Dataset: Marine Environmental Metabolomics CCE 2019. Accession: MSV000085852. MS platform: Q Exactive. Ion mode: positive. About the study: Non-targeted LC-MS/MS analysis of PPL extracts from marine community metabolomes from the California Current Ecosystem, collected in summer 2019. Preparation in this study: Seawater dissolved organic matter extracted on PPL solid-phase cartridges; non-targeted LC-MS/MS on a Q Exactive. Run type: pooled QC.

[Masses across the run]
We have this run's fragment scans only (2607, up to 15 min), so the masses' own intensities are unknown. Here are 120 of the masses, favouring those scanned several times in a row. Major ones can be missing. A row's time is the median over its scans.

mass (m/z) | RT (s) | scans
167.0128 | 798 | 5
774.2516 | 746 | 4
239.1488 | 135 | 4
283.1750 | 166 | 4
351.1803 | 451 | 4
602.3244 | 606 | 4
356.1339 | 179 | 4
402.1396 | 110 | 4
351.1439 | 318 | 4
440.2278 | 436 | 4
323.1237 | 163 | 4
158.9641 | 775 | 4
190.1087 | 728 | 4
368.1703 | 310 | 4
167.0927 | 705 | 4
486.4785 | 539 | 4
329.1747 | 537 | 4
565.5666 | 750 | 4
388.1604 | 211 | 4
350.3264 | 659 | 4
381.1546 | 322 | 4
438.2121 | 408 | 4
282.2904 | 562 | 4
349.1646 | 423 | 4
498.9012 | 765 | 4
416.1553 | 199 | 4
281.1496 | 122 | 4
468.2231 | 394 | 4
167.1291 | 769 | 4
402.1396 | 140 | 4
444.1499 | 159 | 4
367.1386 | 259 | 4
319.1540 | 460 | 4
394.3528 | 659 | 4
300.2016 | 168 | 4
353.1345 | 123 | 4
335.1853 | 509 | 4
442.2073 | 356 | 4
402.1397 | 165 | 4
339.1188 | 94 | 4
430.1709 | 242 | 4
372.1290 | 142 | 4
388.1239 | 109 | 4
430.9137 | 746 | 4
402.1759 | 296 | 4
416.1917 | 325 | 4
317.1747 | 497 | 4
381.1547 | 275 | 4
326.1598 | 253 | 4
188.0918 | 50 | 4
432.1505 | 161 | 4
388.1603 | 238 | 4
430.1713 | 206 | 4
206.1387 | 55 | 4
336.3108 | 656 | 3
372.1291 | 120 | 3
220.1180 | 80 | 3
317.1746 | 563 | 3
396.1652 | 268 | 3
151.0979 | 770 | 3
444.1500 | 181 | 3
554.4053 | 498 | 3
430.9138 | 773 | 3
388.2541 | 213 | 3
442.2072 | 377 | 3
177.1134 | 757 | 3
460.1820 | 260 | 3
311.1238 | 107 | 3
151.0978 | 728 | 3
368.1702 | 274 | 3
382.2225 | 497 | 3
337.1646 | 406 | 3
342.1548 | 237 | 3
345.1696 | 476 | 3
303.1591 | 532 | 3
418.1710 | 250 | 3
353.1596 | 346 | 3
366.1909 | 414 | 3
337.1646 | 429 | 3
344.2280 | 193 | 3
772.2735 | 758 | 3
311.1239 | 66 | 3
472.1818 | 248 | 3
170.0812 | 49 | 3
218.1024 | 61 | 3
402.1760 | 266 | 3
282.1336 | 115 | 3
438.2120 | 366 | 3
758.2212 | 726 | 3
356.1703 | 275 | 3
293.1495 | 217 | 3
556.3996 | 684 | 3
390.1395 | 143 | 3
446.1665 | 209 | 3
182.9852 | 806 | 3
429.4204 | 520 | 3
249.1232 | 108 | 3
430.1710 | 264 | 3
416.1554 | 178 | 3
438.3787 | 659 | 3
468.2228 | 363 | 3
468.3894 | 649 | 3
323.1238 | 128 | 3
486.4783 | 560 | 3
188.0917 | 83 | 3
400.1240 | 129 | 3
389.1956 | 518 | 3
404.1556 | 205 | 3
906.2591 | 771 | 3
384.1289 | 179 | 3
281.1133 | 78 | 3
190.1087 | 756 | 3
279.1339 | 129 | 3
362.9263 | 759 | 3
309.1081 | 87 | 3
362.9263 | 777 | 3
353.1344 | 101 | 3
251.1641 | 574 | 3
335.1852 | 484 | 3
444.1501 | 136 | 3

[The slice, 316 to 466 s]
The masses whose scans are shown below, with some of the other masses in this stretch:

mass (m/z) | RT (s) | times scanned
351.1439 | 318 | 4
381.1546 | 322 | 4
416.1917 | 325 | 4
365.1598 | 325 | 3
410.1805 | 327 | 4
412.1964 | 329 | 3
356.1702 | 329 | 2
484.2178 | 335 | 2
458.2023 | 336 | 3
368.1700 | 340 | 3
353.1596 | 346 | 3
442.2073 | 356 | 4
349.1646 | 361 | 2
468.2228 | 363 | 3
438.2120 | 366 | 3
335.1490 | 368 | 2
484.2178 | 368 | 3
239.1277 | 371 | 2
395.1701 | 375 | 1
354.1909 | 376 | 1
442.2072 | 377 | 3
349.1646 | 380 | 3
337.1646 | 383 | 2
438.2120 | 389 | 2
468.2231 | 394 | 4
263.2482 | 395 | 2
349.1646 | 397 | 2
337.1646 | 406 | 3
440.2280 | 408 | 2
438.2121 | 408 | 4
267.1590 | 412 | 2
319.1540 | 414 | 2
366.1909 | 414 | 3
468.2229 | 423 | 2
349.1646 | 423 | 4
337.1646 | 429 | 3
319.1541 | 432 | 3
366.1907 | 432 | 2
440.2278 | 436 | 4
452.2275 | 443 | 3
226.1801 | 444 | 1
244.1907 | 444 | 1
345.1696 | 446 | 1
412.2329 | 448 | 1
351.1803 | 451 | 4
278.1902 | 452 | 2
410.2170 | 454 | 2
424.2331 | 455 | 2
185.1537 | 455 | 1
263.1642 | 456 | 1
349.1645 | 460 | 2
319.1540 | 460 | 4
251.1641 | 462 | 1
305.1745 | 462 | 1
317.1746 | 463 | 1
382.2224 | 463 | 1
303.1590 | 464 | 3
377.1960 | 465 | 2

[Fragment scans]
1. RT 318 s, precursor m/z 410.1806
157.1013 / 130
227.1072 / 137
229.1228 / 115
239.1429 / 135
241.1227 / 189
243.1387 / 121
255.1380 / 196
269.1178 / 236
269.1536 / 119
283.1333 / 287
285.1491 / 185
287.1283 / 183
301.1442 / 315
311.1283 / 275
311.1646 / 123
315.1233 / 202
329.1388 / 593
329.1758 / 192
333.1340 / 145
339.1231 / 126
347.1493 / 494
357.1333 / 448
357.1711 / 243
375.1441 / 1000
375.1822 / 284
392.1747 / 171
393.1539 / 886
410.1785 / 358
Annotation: Likely formula C20H24O8 ([M+NH4]+, ion C20H28NO8+).
Assigned peaks:
  m/z 157.1013 C12H13+
  m/z 227.1072 C15H15O2+
  m/z 229.1228 C15H17O2+
  m/z 239.1429 C17H19O+
  m/z 241.1227 C16H17O2+
  m/z 243.1387 C16H19O2+
  m/z 255.1380 C17H19O2+
  m/z 269.1178 C17H17O3+
  m/z 283.1333 C18H19O3+
  m/z 285.1491 C18H21O3+
  m/z 287.1283 C17H19O4+
  m/z 301.1442 C18H21O4+
  m/z 311.1283 C19H19O4+
  m/z 315.1233 C18H19O5+
  m/z 329.1388 C19H21O5+
  m/z 333.1340 C18H21O6+
  m/z 339.1231 C20H19O5+
  m/z 347.1493 C19H23O6+
  m/z 375.1441 C20H23O7+
  m/z 410.1785 C20H28NO8+ precursor

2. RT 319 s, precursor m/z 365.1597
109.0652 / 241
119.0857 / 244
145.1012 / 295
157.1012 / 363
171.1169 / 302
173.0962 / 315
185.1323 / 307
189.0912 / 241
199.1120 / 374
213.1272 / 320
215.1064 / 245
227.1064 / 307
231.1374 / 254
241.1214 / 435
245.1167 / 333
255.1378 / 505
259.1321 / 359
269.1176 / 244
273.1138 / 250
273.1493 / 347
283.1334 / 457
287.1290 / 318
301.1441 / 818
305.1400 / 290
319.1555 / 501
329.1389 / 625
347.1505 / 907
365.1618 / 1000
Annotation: Likely formula C19H24O7 ([M+H]+, ion C19H25O7+).
Assigned peaks:
  m/z 109.0652 C7H9O+
  m/z 119.0857 C9H11+
  m/z 157.1012 C12H13+
  m/z 171.1169 C13H15+
  m/z 173.0962 C12H13O+
  m/z 185.1323 C14H17+
  m/z 189.0912 C12H13O2+
  m/z 199.1120 C14H15O+
  m/z 213.1272 C15H17O+
  m/z 269.1176 C17H17O3+
  m/z 273.1138 C16H17O4+
  m/z 273.1493 C17H21O3+
  m/z 283.1334 C18H19O3+
  m/z 287.1290 C17H19O4+
  m/z 301.1441 C18H21O4+
  m/z 305.1400 C17H21O5+
  m/z 319.1555 C18H23O5+
  m/z 329.1389 C19H21O5+
  m/z 347.1505 C19H23O6+
  m/z 365.1618 C19H25O7+ precursor

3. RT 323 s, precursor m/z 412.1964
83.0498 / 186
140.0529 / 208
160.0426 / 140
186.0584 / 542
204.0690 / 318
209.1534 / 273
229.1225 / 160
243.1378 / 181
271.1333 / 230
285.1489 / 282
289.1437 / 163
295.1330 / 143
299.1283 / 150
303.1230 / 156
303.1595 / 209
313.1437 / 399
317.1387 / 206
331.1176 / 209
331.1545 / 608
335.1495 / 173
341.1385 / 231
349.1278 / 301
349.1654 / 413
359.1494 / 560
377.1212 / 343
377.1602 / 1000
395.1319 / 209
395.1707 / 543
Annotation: Likely formula C20H26O8 ([M+NH4]+, ion C20H30NO8+).
Assigned peaks:
  m/z 83.0498 C5H7O+
  m/z 209.1534 C13H21O2+
  m/z 229.1225 C15H17O2+
  m/z 271.1333 C17H19O3+
  m/z 285.1489 C18H21O3+
  m/z 289.1437 C17H21O4+
  m/z 295.1330 C19H19O3+
  m/z 299.1283 C18H19O4+
  m/z 303.1230 C17H19O5+
  m/z 303.1595 C18H23O4+
  m/z 313.1437 C19H21O4+
  m/z 317.1387 C18H21O5+
  m/z 331.1545 C19H23O5+
  m/z 335.1495 C18H23O6+
  m/z 349.1654 C19H25O6+
  m/z 359.1494 C20H23O6+
  m/z 377.1602 C20H25O7+
  m/z 395.1707 C20H27O8+

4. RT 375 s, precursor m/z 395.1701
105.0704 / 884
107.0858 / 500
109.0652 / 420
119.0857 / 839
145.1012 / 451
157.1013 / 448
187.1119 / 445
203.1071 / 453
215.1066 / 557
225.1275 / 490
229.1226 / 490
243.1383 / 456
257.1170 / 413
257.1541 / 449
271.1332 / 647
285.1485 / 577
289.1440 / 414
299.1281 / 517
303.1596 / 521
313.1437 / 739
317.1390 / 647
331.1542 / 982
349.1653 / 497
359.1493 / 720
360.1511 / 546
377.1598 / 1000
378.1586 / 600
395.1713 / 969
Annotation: Composition C20H27O8+; not identified further.
Assigned peaks:
  m/z 105.0704 C8H9+
  m/z 107.0858 C8H11+
  m/z 109.0652 C7H9O+
  m/z 119.0857 C9H11+
  m/z 157.1013 C12H13+
  m/z 187.1119 C13H15O+
  m/z 203.1071 C13H15O2+
  m/z 215.1066 C14H15O2+
  m/z 225.1275 C16H17O+
  m/z 229.1226 C15H17O2+
  m/z 243.1383 C16H19O2+
  m/z 257.1541 C17H21O2+
  m/z 271.1332 C17H19O3+
  m/z 289.1440 C17H21O4+
  m/z 299.1281 C18H19O4+
  m/z 303.1596 C18H23O4+
  m/z 313.1437 C19H21O4+
  m/z 317.1390 C18H21O5+
  m/z 331.1542 C19H23O5+
  m/z 349.1653 C19H25O6+
  m/z 359.1493 C20H23O6+
  m/z 377.1598 C20H25O7+
  m/z 395.1713 C20H27O8+ precursor

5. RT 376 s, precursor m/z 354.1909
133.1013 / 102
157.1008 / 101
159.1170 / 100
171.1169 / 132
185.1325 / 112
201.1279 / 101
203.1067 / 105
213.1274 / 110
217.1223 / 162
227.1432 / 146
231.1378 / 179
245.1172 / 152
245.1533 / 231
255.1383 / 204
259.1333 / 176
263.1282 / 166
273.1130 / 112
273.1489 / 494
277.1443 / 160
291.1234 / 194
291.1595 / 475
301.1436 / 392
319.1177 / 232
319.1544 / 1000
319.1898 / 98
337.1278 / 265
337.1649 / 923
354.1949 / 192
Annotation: Likely formula C18H24O6 ([M+NH4]+, ion C18H28NO6+).
Assigned peaks:
  m/z 157.1008 C12H13+
  m/z 159.1170 C12H15+
  m/z 171.1169 C13H15+
  m/z 185.1325 C14H17+
  m/z 201.1279 C14H17O+
  m/z 203.1067 C13H15O2+
  m/z 213.1274 C15H17O+
  m/z 217.1223 C14H17O2+
  m/z 227.1432 C16H19O+
  m/z 245.1172 C15H17O3+
  m/z 255.1383 C17H19O2+
  m/z 259.1333 C16H19O3+
  m/z 263.1282 C15H19O4+
  m/z 273.1130 C16H17O4+
  m/z 273.1489 C17H21O3+
  m/z 277.1443 C16H21O4+
  m/z 291.1234 C16H19O5+
  m/z 291.1595 C17H23O4+
  m/z 301.1436 C18H21O4+
  m/z 319.1544 C18H23O5+
  m/z 337.1649 C18H25O6+
  m/z 354.1949 C18H28NO6+ precursor

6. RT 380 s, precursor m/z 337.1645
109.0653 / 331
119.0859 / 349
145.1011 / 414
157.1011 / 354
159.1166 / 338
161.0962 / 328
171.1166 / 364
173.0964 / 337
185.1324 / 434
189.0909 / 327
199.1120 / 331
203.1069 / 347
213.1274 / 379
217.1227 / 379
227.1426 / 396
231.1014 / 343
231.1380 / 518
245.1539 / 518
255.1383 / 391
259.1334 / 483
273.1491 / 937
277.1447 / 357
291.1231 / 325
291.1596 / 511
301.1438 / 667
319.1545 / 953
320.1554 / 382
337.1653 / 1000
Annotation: Likely formula C18H24O6 ([M+H]+, ion C18H25O6+).
Assigned peaks:
  m/z 109.0653 C7H9O+
  m/z 119.0859 C9H11+
  m/z 157.1011 C12H13+
  m/z 159.1166 C12H15+
  m/z 161.0962 C11H13O+
  m/z 171.1166 C13H15+
  m/z 173.0964 C12H13O+
  m/z 185.1324 C14H17+
  m/z 189.0909 C12H13O2+
  m/z 199.1120 C14H15O+
  m/z 203.1069 C13H15O2+
  m/z 213.1274 C15H17O+
  m/z 217.1227 C14H17O2+
  m/z 231.1014 C14H15O3+
  m/z 231.1380 C15H19O2+
  m/z 245.1539 C16H21O2+
  m/z 255.1383 C17H19O2+
  m/z 259.1334 C16H19O3+
  m/z 273.1491 C17H21O3+
  m/z 277.1447 C16H21O4+
  m/z 291.1231 C16H19O5+
  m/z 291.1596 C17H23O4+
  m/z 301.1438 C18H21O4+
  m/z 319.1545 C18H23O5+
  m/z 337.1653 C18H25O6+ precursor

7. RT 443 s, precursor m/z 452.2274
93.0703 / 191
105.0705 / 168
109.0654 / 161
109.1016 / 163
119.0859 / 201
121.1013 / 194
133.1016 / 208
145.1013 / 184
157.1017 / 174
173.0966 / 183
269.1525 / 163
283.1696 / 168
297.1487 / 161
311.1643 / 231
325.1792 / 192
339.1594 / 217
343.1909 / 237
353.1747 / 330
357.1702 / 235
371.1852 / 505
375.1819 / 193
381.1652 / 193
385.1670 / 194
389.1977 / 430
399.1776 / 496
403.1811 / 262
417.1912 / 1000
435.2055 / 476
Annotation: Likely formula C23H30O8 ([M+NH4]+, ion C23H34NO8+).
Assigned peaks:
  m/z 93.0703 C7H9+
  m/z 105.0705 C8H9+
  m/z 109.0654 C7H9O+
  m/z 109.1016 C8H13+
  m/z 119.0859 C9H11+
  m/z 121.1013 C9H13+
  m/z 157.1017 C12H13+
  m/z 173.0966 C12H13O+
  m/z 283.1696 C19H23O2+
  m/z 311.1643 C20H23O3+
  m/z 339.1594 C21H23O4+
  m/z 343.1909 C21H27O4+
  m/z 357.1702 C21H25O5+
  m/z 375.1819 C21H27O6+
  m/z 385.1670 C22H25O6+
  m/z 389.1977 C22H29O6+
  m/z 417.1912 C23H29O7+

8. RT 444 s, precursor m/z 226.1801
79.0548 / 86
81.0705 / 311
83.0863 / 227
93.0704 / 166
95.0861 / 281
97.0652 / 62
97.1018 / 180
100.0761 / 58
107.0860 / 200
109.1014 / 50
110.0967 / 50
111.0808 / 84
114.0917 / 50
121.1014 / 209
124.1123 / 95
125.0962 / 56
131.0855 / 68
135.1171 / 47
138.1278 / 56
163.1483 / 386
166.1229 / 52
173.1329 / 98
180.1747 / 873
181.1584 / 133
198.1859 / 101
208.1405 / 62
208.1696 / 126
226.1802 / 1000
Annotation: Composition C13H24NO2+; not identified further.
Candidates, with the chance of each:
  13-amino-13-oxotridecanoic acid, NC(=O)CCCCCCCCCCCC(=O)O as [M+H-H2O]+ (in silico) 0.09
  azacyclotetradecane-2,14-dione, O=C1CCCCCCCCCCCC(=O)N1 as [M+H]+ 0.03
  12-(methylamino)-12-oxododecanoic acid, CNC(=O)CCCCCCCCCCC(=O)O as [M+H-H2O]+ 0.03
  other 0.85
Assigned peaks:
  m/z 79.0548 C6H7+
  m/z 81.0705 C6H9+
  m/z 83.0863 C6H11+
  m/z 93.0704 C7H9+
  m/z 95.0861 C7H11+
  m/z 97.0652 C6H9O+
  m/z 97.1018 C7H13+
  m/z 100.0761 C5H10NO+
  m/z 107.0860 C8H11+
  m/z 109.1014 C8H13+
  m/z 110.0967 C7H12N+
  m/z 111.0808 C7H11O+
  m/z 114.0917 C6H12NO+
  m/z 121.1014 C9H13+
  m/z 124.1123 C8H14N+
  m/z 125.0962 C8H13O+
  m/z 131.0855 C10H11+
  m/z 135.1171 C10H15+
  m/z 138.1278 C9H16N+
  m/z 163.1483 C12H19+
  m/z 166.1229 C10H16NO+
  m/z 173.1329 C13H17+
  m/z 180.1747 C12H22N+
  m/z 181.1584 C12H21O+
  m/z 198.1859 C12H24NO+
  m/z 208.1696 C13H22NO+
  m/z 226.1802 C13H24NO2+ precursor

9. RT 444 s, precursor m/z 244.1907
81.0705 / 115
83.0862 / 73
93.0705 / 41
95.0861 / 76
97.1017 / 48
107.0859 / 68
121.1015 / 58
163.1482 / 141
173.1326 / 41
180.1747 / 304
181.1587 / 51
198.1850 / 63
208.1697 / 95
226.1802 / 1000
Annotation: Likely formula C13H25NO3 ([M+H]+, ion C13H26NO3+). Likely class: Fatty Acyls.
Candidates for C13H25NO3 [M+H]+, with the chance of each:
  13-amino-13-oxotridecanoic acid, NC(=O)CCCCCCCCCCCC(=O)O (in silico) 0.21
  other 0.79
Assigned peaks:
  m/z 81.0705 C6H9+
  m/z 83.0862 C6H11+
  m/z 93.0705 C7H9+
  m/z 95.0861 C7H11+
  m/z 97.1017 C7H13+
  m/z 107.0859 C8H11+
  m/z 121.1015 C9H13+
  m/z 163.1482 C12H19+
  m/z 173.1326 C13H17+
  m/z 180.1747 C12H22N+
  m/z 181.1587 C12H21O+
  m/z 198.1850 C12H24NO+
  m/z 208.1697 C13H22NO+
  m/z 226.1802 C13H24NO2+

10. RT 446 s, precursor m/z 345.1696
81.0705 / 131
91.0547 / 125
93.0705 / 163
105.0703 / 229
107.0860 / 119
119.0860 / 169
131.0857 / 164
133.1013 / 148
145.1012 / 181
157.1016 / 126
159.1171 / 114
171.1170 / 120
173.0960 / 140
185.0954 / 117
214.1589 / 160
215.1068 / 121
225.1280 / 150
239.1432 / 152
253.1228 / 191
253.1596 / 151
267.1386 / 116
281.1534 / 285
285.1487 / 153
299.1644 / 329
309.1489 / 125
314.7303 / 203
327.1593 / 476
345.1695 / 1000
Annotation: Composition C20H25O5+; not identified further.
Assigned peaks:
  m/z 81.0705 C6H9+
  m/z 91.0547 C7H7+
  m/z 93.0705 C7H9+
  m/z 105.0703 C8H9+
  m/z 107.0860 C8H11+
  m/z 119.0860 C9H11+
  m/z 131.0857 C10H11+
  m/z 157.1016 C12H13+
  m/z 159.1171 C12H15+
  m/z 171.1170 C13H15+
  m/z 173.0960 C12H13O+
  m/z 215.1068 C14H15O2+
  m/z 225.1280 C16H17O+
  m/z 239.1432 C17H19O+
  m/z 253.1228 C17H17O2+
  m/z 253.1596 C18H21O+
  m/z 267.1386 C18H19O2+
  m/z 285.1487 C18H21O3+
  m/z 299.1644 C19H23O3+
  m/z 309.1489 C20H21O3+
  m/z 327.1593 C20H23O4+
  m/z 345.1695 C20H25O5+ precursor

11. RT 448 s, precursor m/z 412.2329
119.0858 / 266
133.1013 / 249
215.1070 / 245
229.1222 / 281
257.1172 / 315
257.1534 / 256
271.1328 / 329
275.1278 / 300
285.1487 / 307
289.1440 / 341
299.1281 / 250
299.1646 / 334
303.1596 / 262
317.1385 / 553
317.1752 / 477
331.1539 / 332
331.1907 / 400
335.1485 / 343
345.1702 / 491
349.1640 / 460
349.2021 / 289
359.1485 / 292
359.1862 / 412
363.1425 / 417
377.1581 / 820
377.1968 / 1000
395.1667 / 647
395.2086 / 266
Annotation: Likely formula C21H30O7 ([M+NH4]+, ion C21H34NO7+).
Assigned peaks:
  m/z 119.0858 C9H11+
  m/z 215.1070 C14H15O2+
  m/z 285.1487 C18H21O3+
  m/z 299.1281 C18H19O4+
  m/z 299.1646 C19H23O3+
  m/z 303.1596 C18H23O4+
  m/z 317.1752 C19H25O4+
  m/z 331.1907 C20H27O4+
  m/z 345.1702 C20H25O5+
  m/z 349.2021 C20H29O5+
  m/z 359.1862 C21H27O5+
  m/z 377.1968 C21H29O6+
  m/z 395.2086 C21H31O7+

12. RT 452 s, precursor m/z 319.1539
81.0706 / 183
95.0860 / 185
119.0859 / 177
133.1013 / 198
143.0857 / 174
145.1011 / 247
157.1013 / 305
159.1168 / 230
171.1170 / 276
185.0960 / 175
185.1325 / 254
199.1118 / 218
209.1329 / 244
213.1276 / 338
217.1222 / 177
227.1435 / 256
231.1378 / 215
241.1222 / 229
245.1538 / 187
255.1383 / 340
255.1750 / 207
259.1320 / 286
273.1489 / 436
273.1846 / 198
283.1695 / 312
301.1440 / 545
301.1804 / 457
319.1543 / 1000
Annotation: Composition C18H23O5+; not identified further.
Assigned peaks:
  m/z 81.0706 C6H9+
  m/z 95.0860 C7H11+
  m/z 119.0859 C9H11+
  m/z 143.0857 C11H11+
  m/z 157.1013 C12H13+
  m/z 159.1168 C12H15+
  m/z 171.1170 C13H15+
  m/z 185.0960 C13H13O+
  m/z 185.1325 C14H17+
  m/z 199.1118 C14H15O+
  m/z 209.1329 C16H17+
  m/z 213.1276 C15H17O+
  m/z 217.1222 C14H17O2+
  m/z 227.1435 C16H19O+
  m/z 231.1378 C15H19O2+
  m/z 241.1222 C16H17O2+
  m/z 245.1538 C16H21O2+
  m/z 255.1383 C17H19O2+
  m/z 273.1489 C17H21O3+
  m/z 301.1440 C18H21O4+
  m/z 319.1543 C18H23O5+ precursor

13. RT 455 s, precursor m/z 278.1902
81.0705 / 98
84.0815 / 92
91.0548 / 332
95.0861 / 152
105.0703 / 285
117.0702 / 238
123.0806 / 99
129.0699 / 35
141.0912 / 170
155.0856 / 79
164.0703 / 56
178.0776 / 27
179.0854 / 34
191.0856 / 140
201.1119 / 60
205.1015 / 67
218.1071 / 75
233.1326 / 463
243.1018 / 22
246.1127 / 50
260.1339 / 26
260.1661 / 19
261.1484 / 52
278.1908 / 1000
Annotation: Composition C20H24N+; not identified further. Likely class: Dibenzocycloheptenes.
Assigned peaks:
  m/z 81.0705 C6H9+
  m/z 84.0815 C5H10N+
  m/z 91.0548 C7H7+
  m/z 95.0861 C7H11+
  m/z 105.0703 C8H9+
  m/z 117.0702 C9H9+
  m/z 129.0699 C10H9+
  m/z 155.0856 C12H11+
  m/z 179.0854 C14H11+
  m/z 191.0856 C15H11+
  m/z 205.1015 C16H13+
  m/z 233.1326 C18H17+
  m/z 278.1908 C20H24N+ precursor

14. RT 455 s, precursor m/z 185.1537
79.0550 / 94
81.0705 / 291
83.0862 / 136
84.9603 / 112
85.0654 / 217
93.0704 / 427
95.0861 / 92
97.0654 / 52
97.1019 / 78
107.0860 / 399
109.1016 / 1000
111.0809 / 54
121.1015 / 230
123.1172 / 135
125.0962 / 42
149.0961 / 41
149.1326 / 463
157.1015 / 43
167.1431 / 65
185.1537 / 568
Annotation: Likely formula C11H20O2 ([M+H]+, ion C11H21O2+).
Assigned peaks:
  m/z 79.0550 C6H7+
  m/z 81.0705 C6H9+
  m/z 83.0862 C6H11+
  m/z 85.0654 C5H9O+
  m/z 93.0704 C7H9+
  m/z 95.0861 C7H11+
  m/z 97.0654 C6H9O+
  m/z 97.1019 C7H13+
  m/z 107.0860 C8H11+
  m/z 109.1016 C8H13+
  m/z 111.0809 C7H11O+
  m/z 121.1015 C9H13+
  m/z 123.1172 C9H15+
  m/z 125.0962 C8H13O+
  m/z 149.1326 C11H17+
  m/z 167.1431 C11H19O+
  m/z 185.1537 C11H21O2+ precursor

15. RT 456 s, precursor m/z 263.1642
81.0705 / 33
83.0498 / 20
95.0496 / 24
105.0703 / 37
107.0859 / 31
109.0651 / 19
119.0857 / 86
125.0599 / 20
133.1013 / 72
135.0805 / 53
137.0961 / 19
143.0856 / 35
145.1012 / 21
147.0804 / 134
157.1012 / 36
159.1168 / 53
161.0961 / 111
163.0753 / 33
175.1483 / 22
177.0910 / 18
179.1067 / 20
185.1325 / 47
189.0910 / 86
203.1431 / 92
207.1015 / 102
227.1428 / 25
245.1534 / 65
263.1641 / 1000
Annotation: Composition C16H23O3+; not identified further.
Assigned peaks:
  m/z 81.0705 C6H9+
  m/z 83.0498 C5H7O+
  m/z 95.0496 C6H7O+
  m/z 105.0703 C8H9+
  m/z 107.0859 C8H11+
  m/z 109.0651 C7H9O+
  m/z 119.0857 C9H11+
  m/z 125.0599 C7H9O2+
  m/z 135.0805 C9H11O+
  m/z 137.0961 C9H13O+
  m/z 143.0856 C11H11+
  m/z 147.0804 C10H11O+
  m/z 157.1012 C12H13+
  m/z 159.1168 C12H15+
  m/z 161.0961 C11H13O+
  m/z 163.0753 C10H11O2+
  m/z 175.1483 C13H19+
  m/z 177.0910 C11H13O2+
  m/z 179.1067 C11H15O2+
  m/z 185.1325 C14H17+
  m/z 189.0910 C12H13O2+
  m/z 203.1431 C14H19O+
  m/z 207.1015 C12H15O3+
  m/z 263.1641 C16H23O3+ precursor

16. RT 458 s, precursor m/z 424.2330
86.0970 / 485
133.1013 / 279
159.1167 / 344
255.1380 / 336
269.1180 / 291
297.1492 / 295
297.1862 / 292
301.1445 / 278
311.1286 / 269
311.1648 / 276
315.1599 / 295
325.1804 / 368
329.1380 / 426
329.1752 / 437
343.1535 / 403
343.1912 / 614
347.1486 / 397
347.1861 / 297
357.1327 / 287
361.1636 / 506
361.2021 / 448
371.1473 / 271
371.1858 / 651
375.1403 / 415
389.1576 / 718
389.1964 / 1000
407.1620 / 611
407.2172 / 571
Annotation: Composition C22H34NO7+; not identified further.
Assigned peaks:
  m/z 159.1167 C12H15+
  m/z 297.1492 C19H21O3+
  m/z 297.1862 C20H25O2+
  m/z 311.1286 C19H19O4+
  m/z 311.1648 C20H23O3+
  m/z 315.1599 C19H23O4+
  m/z 325.1804 C21H25O3+
  m/z 329.1752 C20H25O4+
  m/z 343.1912 C21H27O4+
  m/z 347.1861 C20H27O5+
  m/z 361.2021 C21H29O5+
  m/z 371.1858 C22H27O5+
  m/z 389.1964 C22H29O6+

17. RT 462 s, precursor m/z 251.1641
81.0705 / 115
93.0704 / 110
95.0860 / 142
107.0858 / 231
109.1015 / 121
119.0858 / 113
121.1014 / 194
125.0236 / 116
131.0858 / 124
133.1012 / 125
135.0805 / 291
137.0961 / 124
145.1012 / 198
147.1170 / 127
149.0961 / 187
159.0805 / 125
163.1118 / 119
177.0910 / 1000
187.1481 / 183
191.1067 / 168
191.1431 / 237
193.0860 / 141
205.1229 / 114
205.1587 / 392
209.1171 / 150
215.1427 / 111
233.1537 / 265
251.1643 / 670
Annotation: Likely formula C15H22O3 ([M+H]+, ion C15H23O3+).
Assigned peaks:
  m/z 81.0705 C6H9+
  m/z 93.0704 C7H9+
  m/z 95.0860 C7H11+
  m/z 107.0858 C8H11+
  m/z 109.1015 C8H13+
  m/z 119.0858 C9H11+
  m/z 121.1014 C9H13+
  m/z 125.0236 C6H5O3+
  m/z 131.0858 C10H11+
  m/z 135.0805 C9H11O+
  m/z 137.0961 C9H13O+
  m/z 147.1170 C11H15+
  m/z 149.0961 C10H13O+
  m/z 163.1118 C11H15O+
  m/z 177.0910 C11H13O2+
  m/z 187.1481 C14H19+
  m/z 191.1067 C12H15O2+
  m/z 191.1431 C13H19O+
  m/z 193.0860 C11H13O3+
  m/z 205.1229 C13H17O2+
  m/z 205.1587 C14H21O+
  m/z 209.1171 C12H17O3+
  m/z 233.1537 C15H21O2+
  m/z 251.1643 C15H23O3+ precursor

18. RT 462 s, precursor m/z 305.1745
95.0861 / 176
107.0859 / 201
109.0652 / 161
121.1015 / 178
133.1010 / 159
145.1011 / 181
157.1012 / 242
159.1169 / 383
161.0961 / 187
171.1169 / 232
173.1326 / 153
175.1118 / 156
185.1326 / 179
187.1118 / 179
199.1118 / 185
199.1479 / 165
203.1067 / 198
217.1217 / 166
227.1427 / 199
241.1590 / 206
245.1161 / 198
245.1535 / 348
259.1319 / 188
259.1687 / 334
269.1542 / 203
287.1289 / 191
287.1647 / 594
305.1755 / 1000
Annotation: Composition C18H25O4+; not identified further.
Assigned peaks:
  m/z 95.0861 C7H11+
  m/z 107.0859 C8H11+
  m/z 109.0652 C7H9O+
  m/z 121.1015 C9H13+
  m/z 157.1012 C12H13+
  m/z 159.1169 C12H15+
  m/z 161.0961 C11H13O+
  m/z 171.1169 C13H15+
  m/z 173.1326 C13H17+
  m/z 175.1118 C12H15O+
  m/z 185.1326 C14H17+
  m/z 187.1118 C13H15O+
  m/z 199.1118 C14H15O+
  m/z 199.1479 C15H19+
  m/z 203.1067 C13H15O2+
  m/z 241.1590 C17H21O+
  m/z 245.1535 C16H21O2+
  m/z 269.1542 C18H21O2+
  m/z 287.1647 C18H23O3+
  m/z 305.1755 C18H25O4+ precursor

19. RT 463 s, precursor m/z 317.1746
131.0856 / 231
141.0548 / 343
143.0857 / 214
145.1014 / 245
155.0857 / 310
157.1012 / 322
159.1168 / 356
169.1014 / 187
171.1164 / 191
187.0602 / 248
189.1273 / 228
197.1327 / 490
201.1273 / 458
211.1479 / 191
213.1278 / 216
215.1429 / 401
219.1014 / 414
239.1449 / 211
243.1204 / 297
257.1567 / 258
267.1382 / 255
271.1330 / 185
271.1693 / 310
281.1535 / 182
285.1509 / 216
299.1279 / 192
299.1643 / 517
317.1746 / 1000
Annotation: Composition C19H25O4+; not identified further.
Assigned peaks:
  m/z 131.0856 C10H11+
  m/z 141.0548 C7H9O3+
  m/z 143.0857 C11H11+
  m/z 155.0857 C12H11+
  m/z 157.1012 C12H13+
  m/z 159.1168 C12H15+
  m/z 169.1014 C13H13+
  m/z 189.1273 C13H17O+
  m/z 197.1327 C15H17+
  m/z 201.1273 C14H17O+
  m/z 211.1479 C16H19+
  m/z 213.1278 C15H17O+
  m/z 215.1429 C15H19O+
  m/z 219.1014 C13H15O3+
  m/z 239.1449 C17H19O+
  m/z 267.1382 C18H19O2+
  m/z 271.1330 C17H19O3+
  m/z 271.1693 C18H23O2+
  m/z 299.1643 C19H23O3+
  m/z 317.1746 C19H25O4+ precursor

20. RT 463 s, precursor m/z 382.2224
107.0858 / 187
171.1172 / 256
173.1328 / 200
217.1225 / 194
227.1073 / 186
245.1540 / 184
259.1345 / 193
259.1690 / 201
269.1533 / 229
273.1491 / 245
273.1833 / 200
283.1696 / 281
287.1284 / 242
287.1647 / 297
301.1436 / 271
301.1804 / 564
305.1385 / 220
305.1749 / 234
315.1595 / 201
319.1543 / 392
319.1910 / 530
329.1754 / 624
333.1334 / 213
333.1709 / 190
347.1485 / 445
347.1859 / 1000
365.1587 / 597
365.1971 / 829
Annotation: Likely formula C20H28O6 ([M+NH4]+, ion C20H32NO6+).
Assigned peaks:
  m/z 107.0858 C8H11+
  m/z 171.1172 C13H15+
  m/z 173.1328 C13H17+
  m/z 217.1225 C14H17O2+
  m/z 245.1540 C16H21O2+
  m/z 273.1491 C17H21O3+
  m/z 283.1696 C19H23O2+
  m/z 287.1284 C17H19O4+
  m/z 287.1647 C18H23O3+
  m/z 301.1436 C18H21O4+
  m/z 301.1804 C19H25O3+
  m/z 305.1385 C17H21O5+
  m/z 305.1749 C18H25O4+
  m/z 315.1595 C19H23O4+
  m/z 319.1543 C18H23O5+
  m/z 319.1910 C19H27O4+
  m/z 329.1754 C20H25O4+
  m/z 333.1709 C19H25O5+
  m/z 347.1859 C20H27O5+
  m/z 365.1971 C20H29O6+

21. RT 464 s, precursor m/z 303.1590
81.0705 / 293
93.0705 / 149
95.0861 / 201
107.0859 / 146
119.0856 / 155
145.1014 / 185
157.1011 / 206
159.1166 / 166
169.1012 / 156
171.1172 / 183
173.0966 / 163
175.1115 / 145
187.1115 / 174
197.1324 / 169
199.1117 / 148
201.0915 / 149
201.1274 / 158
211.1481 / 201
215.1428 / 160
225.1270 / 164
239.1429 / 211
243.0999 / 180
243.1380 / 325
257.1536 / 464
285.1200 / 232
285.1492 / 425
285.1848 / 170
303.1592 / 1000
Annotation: Composition C18H23O4+; not identified further.
Assigned peaks:
  m/z 81.0705 C6H9+
  m/z 93.0705 C7H9+
  m/z 95.0861 C7H11+
  m/z 107.0859 C8H11+
  m/z 119.0856 C9H11+
  m/z 157.1011 C12H13+
  m/z 159.1166 C12H15+
  m/z 169.1012 C13H13+
  m/z 171.1172 C13H15+
  m/z 173.0966 C12H13O+
  m/z 175.1115 C12H15O+
  m/z 187.1115 C13H15O+
  m/z 197.1324 C15H17+
  m/z 199.1117 C14H15O+
  m/z 201.0915 C13H13O2+
  m/z 201.1274 C14H17O+
  m/z 211.1481 C16H19+
  m/z 239.1429 C17H19O+
  m/z 243.1380 C16H19O2+
  m/z 257.1536 C17H21O2+
  m/z 285.1492 C18H21O3+
  m/z 303.1592 C18H23O4+ precursor

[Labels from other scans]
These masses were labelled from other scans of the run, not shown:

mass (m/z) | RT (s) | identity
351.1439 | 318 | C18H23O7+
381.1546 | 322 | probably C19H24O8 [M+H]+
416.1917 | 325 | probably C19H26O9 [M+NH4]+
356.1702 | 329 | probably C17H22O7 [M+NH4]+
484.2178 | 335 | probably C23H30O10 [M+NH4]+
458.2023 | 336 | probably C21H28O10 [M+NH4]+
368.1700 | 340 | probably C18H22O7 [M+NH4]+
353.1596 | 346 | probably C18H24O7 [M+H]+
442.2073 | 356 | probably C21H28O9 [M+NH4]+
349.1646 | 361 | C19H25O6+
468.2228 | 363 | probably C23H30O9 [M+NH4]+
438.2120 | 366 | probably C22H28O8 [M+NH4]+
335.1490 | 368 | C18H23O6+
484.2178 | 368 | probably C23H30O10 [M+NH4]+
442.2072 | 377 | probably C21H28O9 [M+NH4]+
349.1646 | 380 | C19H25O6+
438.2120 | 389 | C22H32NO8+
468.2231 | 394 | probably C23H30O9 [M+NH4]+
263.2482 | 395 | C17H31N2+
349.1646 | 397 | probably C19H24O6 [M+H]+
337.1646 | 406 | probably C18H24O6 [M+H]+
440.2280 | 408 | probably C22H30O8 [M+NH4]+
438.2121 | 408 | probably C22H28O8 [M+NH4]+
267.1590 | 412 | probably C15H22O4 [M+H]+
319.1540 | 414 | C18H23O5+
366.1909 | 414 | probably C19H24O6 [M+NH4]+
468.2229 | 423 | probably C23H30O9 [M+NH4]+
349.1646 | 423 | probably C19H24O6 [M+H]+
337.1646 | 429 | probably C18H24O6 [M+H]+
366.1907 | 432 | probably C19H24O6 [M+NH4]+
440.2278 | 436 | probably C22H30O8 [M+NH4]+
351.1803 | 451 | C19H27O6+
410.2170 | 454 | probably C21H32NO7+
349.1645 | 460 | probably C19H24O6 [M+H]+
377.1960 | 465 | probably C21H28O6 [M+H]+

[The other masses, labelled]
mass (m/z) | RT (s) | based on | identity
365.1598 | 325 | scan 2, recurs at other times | probably C19H24O7 [M+H]+ (perhaps background, or a peak's tail)
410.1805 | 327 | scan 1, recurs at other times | probably C20H24O8 [M+NH4]+ (perhaps background, or a peak's tail)
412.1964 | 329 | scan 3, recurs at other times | probably C20H26O8 [M+NH4]+ (perhaps background, or a peak's tail)
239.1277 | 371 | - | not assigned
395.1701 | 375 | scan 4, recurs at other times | C20H27O8+ (perhaps background, or a peak's tail)
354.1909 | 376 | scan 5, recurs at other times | probably C18H24O6 [M+NH4]+ (perhaps background, or a peak's tail)
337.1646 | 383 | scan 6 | probably C18H24O6 [M+H]+
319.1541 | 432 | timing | probably [M+H-H2O]+ of the molecule that gives 337.1646 (C18H24O6)
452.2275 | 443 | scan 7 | probably C23H30O8 [M+NH4]+
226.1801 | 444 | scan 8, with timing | probably [M+H-H2O]+ of the molecule that gives 244.1907 (C13H25NO3)
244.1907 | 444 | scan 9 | probably C13H25NO3 [M+H]+
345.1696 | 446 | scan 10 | C20H25O5+
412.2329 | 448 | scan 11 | probably C21H30O7 [M+NH4]+
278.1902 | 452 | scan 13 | C20H24N+
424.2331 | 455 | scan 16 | C22H34NO7+
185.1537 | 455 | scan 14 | probably C11H20O2 [M+H]+
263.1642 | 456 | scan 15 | C16H23O3+
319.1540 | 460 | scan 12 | C18H23O5+
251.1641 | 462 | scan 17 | probably C15H22O3 [M+H]+
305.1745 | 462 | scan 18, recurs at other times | C18H25O4+ (perhaps background, or a peak's tail)
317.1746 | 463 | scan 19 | C19H25O4+
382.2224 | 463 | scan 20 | probably C20H28O6 [M+NH4]+
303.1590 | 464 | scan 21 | C18H23O4+

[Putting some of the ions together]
- At 429 s, 2 masses probably come from one molecule, C18H24O6: 337.1646 [M+H]+ and 319.1541 [M+H-H2O]+.
- At 444 s, 2 masses probably come from one molecule, C13H25NO3: 244.1907 [M+H]+ and 226.1801 [M+H-H2O]+.